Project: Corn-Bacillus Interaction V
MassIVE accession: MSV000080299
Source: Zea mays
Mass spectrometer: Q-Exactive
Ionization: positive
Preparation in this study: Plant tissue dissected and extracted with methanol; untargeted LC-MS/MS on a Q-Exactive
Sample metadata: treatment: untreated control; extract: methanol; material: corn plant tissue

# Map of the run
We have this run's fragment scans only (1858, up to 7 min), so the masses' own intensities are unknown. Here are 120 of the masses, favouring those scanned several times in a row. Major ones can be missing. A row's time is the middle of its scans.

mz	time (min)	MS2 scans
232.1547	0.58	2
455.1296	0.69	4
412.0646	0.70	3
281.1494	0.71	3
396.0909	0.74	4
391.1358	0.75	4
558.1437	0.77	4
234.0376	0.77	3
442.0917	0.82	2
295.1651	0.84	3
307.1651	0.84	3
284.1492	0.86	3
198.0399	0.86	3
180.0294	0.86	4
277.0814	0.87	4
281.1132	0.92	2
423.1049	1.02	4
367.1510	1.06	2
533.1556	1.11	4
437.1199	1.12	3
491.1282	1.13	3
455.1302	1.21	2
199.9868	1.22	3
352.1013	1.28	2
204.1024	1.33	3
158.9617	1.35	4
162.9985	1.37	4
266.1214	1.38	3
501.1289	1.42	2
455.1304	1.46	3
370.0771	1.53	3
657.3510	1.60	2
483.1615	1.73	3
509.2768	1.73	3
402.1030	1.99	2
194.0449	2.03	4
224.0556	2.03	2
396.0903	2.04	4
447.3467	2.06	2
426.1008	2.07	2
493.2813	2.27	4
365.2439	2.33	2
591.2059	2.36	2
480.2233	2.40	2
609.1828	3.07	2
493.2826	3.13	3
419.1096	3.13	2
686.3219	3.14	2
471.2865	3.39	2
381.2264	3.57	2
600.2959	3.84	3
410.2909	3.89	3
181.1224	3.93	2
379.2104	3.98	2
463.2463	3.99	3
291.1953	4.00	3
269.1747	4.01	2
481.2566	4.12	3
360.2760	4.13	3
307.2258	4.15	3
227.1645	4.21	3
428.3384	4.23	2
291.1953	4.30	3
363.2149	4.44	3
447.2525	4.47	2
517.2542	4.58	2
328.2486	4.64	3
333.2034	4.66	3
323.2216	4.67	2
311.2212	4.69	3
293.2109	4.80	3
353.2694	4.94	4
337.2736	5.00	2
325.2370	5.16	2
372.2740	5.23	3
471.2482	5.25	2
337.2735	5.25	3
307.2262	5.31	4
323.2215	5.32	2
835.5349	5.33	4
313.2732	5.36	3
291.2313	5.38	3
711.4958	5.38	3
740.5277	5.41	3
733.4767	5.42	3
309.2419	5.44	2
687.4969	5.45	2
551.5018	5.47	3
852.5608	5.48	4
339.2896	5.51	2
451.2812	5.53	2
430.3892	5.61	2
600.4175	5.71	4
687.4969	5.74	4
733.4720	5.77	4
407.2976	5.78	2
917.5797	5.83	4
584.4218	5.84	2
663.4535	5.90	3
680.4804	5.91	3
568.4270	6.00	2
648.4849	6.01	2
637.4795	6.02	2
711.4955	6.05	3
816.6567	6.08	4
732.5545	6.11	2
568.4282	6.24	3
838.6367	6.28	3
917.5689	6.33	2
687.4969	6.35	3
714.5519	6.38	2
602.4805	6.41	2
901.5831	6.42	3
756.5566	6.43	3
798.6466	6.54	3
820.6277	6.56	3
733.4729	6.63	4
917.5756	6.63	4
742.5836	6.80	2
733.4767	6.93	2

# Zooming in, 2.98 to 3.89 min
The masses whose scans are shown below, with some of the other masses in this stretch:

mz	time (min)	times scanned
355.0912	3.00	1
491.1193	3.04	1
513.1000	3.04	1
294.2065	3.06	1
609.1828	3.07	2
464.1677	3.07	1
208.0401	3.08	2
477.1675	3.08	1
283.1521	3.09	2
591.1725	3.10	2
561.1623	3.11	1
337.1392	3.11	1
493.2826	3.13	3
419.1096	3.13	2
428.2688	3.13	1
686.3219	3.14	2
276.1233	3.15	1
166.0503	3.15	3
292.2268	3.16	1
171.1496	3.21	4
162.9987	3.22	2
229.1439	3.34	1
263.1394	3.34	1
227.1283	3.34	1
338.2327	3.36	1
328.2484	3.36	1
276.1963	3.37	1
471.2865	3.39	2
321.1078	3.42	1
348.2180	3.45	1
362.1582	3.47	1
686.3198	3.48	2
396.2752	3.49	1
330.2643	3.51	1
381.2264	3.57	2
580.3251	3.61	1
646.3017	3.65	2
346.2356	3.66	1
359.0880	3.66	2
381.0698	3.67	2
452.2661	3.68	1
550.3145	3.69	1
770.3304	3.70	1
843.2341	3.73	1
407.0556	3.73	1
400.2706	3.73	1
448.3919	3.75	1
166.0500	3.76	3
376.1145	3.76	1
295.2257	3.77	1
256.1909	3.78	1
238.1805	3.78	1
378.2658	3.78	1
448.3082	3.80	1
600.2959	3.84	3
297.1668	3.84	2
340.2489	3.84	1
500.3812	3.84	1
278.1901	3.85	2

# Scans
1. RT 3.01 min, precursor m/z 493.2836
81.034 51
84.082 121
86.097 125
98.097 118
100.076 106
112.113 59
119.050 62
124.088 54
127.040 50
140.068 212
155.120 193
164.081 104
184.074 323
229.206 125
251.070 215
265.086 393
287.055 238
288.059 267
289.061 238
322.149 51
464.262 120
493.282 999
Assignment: Small ions: 100.076 C5H10NO+, 98.097 C6H12N+, 86.097 C5H12N+, 84.082 C5H10N+, 81.034 C5H5O+. Possible markers: 84.082 (lysine or pipecolate immonium). No formula scored well. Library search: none.

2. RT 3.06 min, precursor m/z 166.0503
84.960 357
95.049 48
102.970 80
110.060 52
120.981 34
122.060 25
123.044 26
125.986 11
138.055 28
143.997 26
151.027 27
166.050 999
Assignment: Probably not a sample metabolite as such: calcium adduct ion, CaC2H12N3O3+.

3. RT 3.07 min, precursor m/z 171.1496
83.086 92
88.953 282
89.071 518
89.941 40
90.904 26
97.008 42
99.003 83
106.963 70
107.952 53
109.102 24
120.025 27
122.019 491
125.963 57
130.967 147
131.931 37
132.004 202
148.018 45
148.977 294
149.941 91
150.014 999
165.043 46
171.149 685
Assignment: Ion formula probably C9H19N2O+. This spectrum alone may not be enough to confirm it. Some main peaks are unassigned, so the spectrum may be mixed.

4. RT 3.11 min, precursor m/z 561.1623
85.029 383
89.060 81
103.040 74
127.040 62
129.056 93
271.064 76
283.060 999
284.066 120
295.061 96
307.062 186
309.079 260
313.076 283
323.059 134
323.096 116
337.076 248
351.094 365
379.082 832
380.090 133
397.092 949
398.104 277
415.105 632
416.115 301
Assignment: The ion is C27H29O13+. Likely class: Flavonoids.
Fragment ions: 85.029 C4H5O2+; 89.060 C4H9O2+; 283.060 C16H11O5+; 295.061 C17H11O5+; 307.062 C18H11O5+; 313.076 C10H17O11+; 323.059 C11H15O11+; 323.096 C12H19O10+; 337.076 C12H17O11+; 351.094 C13H19O11+; 379.082 C21H15O7+; 380.090 C21H16O7+•; 397.092 C21H17O8+; 398.104 C14H22O13+•; 415.105 C21H19O9+

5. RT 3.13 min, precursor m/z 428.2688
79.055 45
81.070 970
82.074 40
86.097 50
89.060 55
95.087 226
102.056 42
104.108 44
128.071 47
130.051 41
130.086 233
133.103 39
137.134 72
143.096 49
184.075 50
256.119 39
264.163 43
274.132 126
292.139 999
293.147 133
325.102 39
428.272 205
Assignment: Small ions: 89.060 C4H9O2+, 86.097 C5H12N+, 81.070 C6H9+. No formula scored well. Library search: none.

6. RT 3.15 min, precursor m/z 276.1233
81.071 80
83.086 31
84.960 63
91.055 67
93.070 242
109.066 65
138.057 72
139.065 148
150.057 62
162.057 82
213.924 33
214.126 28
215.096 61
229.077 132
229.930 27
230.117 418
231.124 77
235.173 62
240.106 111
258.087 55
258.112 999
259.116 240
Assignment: Ion C15H18NO4+, likely [M+H]+ of C15H17NO4; structure open.
Fragment ions: 81.071 C6H9+; 91.055 C7H7+; 93.070 C7H9+; 230.117 C14H16NO2+ loss of CH2O2; 258.112 C15H16NO3+ loss of H2O

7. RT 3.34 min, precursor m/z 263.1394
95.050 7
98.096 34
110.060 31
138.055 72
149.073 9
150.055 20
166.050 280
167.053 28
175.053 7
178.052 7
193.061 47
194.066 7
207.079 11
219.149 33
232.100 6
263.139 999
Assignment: The ion is C14H19N2O3+. Likely class: Benzodiazepines.
Fragment ions: 98.096 C6H12N+; 110.060 C6H8NO+; 138.055 C7H8NO2+; 150.055 C8H8NO2+; 166.050 C8H8NO3+ loss of C6H11N; 193.061 C9H9N2O3+ loss of C5H10; 219.149 C13H19N2O+ loss of CO2; 263.139 precursor

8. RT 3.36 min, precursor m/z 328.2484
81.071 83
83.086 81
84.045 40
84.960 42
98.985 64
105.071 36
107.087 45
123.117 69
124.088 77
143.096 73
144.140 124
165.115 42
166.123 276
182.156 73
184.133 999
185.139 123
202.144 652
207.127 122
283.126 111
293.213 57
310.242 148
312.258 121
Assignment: Ion C18H34NO4+, likely [M+H]+ of C18H33NO4; structure open.
Fragment ions: 81.071 C6H9+; 83.086 C6H11+; 84.045 C4H6NO+; 107.087 C8H11+; 123.117 C9H15+; 166.123 C10H16NO+; 184.133 C10H18NO2+; 202.144 C10H20NO3+; 293.213 C18H29O3+ loss of H2O + NH3

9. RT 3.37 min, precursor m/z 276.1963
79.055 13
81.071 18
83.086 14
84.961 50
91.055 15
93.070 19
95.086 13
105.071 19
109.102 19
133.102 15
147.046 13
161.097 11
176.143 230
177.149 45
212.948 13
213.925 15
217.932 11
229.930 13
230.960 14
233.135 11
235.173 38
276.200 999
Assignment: Candidate ion formulas, none certain: C17H26NO2+, score 0.61. If right, neutral C17H25NO2, [M+H]+. Under C17H26NO2+: assigned ions: 176.143 C12H18N+, 161.097 C11H13O+, 109.102 C8H13+, 105.071 C8H9+, 95.086 C7H11+, 93.070 C7H9+, 91.055 C7H7+, 83.086 C6H11+, 81.071 C6H9+, 79.055 C6H7+. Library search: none.

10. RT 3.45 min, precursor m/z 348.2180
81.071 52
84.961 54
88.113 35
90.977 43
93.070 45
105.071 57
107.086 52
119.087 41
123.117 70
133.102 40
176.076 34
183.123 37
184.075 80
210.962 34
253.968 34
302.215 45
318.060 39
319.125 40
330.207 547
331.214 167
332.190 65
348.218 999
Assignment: The ion is C20H30NO4+.
Fragment ions: 81.071 C6H9+; 88.113 C5H14N+; 93.070 C7H9+; 105.071 C8H9+; 107.086 C8H11+; 123.117 C9H15+; 133.102 C10H13+; 184.075 C12H10NO+; 330.207 C20H28NO3+ loss of H2O; 331.214 C20H29NO3+•; 348.218 precursor

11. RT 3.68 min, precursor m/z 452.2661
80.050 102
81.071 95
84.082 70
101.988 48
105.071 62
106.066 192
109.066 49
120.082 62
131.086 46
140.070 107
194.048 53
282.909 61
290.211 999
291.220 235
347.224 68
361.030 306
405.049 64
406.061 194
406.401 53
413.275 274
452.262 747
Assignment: Small ions: 81.071 C6H9+, 80.050 C5H6N+. No formula scored well. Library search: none.

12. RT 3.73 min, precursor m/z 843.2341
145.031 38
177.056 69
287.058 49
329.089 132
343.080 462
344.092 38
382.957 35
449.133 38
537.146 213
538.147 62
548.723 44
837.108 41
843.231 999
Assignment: [M+Na]+ of C38H44O20; a weak lead is COc1cc(C=CC(=O)OCC2OC(COC(C)=O)(OC3OC(COC(C)=O)C(O)C(O)C3OC(C)=O)C(OC(=O)C=Cc3ccc(O)c(OC)c3)C2O)ccc1O or something close to it. Likely class: Carboxylic acids and derivatives. This scan alone may not settle the call.
Possible structures for C38H44O20 [M+Na]+ (probability): COc1cc(C=CC(=O)OCC2OC(COC(C)=O)(OC3OC(COC(C)=O)C(O)C(O)C3OC(C)=O)C(OC(=O)C=Cc3ccc(O)c(OC)c3)C2O)ccc1O, p=0.07; Smiglaside C (Not validated), COc1cc(C=CC(=O)OCC2OC(CO)(OC3OC(COC(C)=O)C(OC(C)=O)C(O)C3OC(C)=O)C(OC(=O)C=Cc3ccc(O)c(OC)c3)C2O)ccc1O, p=0.03; something else, p=0.90

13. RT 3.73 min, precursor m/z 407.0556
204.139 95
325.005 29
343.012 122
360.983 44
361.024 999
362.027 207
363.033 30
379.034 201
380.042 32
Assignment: Ion formula probably C25H11O6+. May be an in-source fragment. Some main peaks are unassigned, so the spectrum may be mixed.

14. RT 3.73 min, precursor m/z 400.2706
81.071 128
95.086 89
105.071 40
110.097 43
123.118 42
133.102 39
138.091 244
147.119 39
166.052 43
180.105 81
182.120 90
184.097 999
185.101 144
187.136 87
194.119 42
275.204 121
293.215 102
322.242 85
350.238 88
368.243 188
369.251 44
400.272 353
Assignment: Ion formula probably C21H38NO6+. This scan alone may not settle the call.
Fragment ions: 81.071 C6H9+; 95.086 C7H11+; 123.118 C9H15+; 184.097 C9H14NO3+; 368.243 C20H34NO5+ loss of CH4O; 400.272 precursor

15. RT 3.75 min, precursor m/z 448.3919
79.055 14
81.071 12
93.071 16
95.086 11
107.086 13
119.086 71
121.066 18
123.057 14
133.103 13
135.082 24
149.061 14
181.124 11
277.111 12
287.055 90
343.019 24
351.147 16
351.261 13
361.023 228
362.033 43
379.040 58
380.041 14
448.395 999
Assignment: Small ions: 119.086 C9H11+, 107.086 C8H11+, 95.086 C7H11+, 93.071 C7H9+, 81.071 C6H9+, 79.055 C6H7+. No formula scored well. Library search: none.

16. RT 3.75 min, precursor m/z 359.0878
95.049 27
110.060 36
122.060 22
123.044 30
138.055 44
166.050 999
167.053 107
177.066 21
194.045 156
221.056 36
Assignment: Candidate ion formulas, none certain: C12H20N2NaO7S+, score 0.10. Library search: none.

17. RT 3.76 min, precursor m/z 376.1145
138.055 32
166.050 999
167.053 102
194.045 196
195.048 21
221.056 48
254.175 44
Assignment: Candidate ion formulas, none certain: C17H18N3O7+, score 0.82. If right, neutral C17H17N3O7, [M+H]+. Under C17H18N3O7+: assigned product ions: 221.056 C10H9N2O4+, 194.045 C9H8NO4+, 166.050 C8H8NO3+. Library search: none.

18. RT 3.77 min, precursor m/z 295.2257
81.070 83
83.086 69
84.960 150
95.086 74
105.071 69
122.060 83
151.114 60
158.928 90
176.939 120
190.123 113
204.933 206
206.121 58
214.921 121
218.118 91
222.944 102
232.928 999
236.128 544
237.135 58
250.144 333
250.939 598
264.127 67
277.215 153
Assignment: Ion formula probably C18H31O3+. This scan alone may not settle the call. Some main peaks are unassigned, so the spectrum may be mixed.

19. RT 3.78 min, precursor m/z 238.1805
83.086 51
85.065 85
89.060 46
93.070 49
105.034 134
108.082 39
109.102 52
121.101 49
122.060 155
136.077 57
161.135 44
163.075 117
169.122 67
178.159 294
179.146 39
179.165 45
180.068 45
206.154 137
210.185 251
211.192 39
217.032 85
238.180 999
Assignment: Ion C14H24NO2+, likely [M+H]+ of C14H23NO2; structure open.
Fragment ions: 83.086 C6H11+; 85.065 C5H9O+; 93.070 C7H9+; 105.034 C7H5O+; 109.102 C8H13+; 121.101 C9H13+; 122.060 C7H8NO+; 169.122 C10H17O2+ loss of C4H7N; 178.159 C12H20N+ loss of C2H4O2; 206.154 C13H20NO+ loss of CH4O; 210.185 C13H24NO+ loss of CO; 238.180 precursor

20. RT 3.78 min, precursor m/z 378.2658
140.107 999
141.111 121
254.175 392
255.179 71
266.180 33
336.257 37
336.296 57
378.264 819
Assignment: Ion formula probably C22H36NO4+. This scan alone may not settle the call.
Fragment ions: 140.107 C8H14NO+; 254.175 C14H24NO3+; 378.264 precursor

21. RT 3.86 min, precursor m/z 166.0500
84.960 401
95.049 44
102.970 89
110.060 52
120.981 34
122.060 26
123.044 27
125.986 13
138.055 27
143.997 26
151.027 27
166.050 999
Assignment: Probably not a sample metabolite as such: calcium adduct ion, CaC2H12N3O3+.

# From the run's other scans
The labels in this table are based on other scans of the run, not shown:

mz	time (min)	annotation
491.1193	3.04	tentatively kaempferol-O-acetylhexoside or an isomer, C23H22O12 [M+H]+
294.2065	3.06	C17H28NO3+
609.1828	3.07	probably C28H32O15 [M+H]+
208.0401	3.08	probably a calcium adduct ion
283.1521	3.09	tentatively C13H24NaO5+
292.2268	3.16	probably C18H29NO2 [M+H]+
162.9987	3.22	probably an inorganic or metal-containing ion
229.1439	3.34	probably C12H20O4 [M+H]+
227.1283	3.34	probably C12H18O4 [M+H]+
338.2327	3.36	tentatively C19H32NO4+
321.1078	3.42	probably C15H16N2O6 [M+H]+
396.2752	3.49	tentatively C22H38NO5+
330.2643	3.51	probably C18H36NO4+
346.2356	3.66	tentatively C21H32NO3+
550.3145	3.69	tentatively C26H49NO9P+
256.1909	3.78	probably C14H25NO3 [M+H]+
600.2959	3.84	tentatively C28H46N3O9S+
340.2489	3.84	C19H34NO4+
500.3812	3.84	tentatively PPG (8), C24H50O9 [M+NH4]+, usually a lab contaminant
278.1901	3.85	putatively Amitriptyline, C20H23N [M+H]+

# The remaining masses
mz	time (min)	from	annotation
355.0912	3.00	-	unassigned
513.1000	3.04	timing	probably [M+Na]+ of the molecule that gives 491.1193 (tentatively kaempferol-O-acetylhexoside or an isomer)
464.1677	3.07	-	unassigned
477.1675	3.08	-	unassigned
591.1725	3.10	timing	probably [M+H-H2O]+ of the molecule that gives 609.1828 (C28H32O15)
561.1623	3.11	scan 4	C27H29O13+
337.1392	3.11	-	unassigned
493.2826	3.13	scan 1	unassigned
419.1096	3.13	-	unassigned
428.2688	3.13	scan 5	unassigned
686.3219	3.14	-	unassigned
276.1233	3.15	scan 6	probably C15H17NO4 [M+H]+
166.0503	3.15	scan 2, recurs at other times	probably a calcium adduct ion (perhaps background, or a peak's tail)
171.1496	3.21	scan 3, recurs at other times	tentatively C9H19N2O+ (the spectrum may be mixed) (perhaps background, or a peak's tail)
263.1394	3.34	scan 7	C14H19N2O3+
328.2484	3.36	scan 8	probably C18H33NO4 [M+H]+
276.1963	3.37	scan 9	unassigned
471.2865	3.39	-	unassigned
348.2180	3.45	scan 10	C20H30NO4+
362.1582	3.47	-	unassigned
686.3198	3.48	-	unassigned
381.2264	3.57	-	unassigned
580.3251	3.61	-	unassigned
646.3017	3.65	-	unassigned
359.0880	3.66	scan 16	unassigned
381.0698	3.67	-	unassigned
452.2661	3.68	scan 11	unassigned
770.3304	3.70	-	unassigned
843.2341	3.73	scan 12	tentatively COc1cc(C=CC(=O)OCC2OC(COC(C)=O)(OC3OC(COC(C)=O)C(O)C(O)C3OC(C)=O)C(OC(=O)C=Cc3ccc(O)c(OC)c3)C2O)ccc1O or an isomer, C38H44O20 [M+Na]+
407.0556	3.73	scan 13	tentatively C25H11O6+ (the spectrum may be mixed)
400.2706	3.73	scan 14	tentatively C21H38NO6+
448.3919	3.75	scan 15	unassigned
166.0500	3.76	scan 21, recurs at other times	probably a calcium adduct ion (perhaps background, or a peak's tail)
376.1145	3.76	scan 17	unassigned
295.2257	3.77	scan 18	tentatively C18H31O3+ (the spectrum may be mixed)
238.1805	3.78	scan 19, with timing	probably [M+H-H2O]+ of the molecule that gives 256.1909 (C14H25NO3)
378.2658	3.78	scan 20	tentatively C22H36NO4+
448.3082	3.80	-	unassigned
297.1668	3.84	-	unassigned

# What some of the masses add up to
- At 3.04 min, 2 masses probably come from one molecule, tentatively kaempferol-O-acetylhexoside or an isomer (C23H22O12): 491.1193 [M+H]+ and 513.1000 [M+Na]+.
- At 3.07 min, 2 masses probably come from one molecule, C28H32O15: 609.1828 [M+H]+ and 591.1725 [M+H-H2O]+.
- At 3.78 min, 2 masses probably come from one molecule, C14H25NO3: 256.1909 [M+H]+ and 238.1805 [M+H-H2O]+.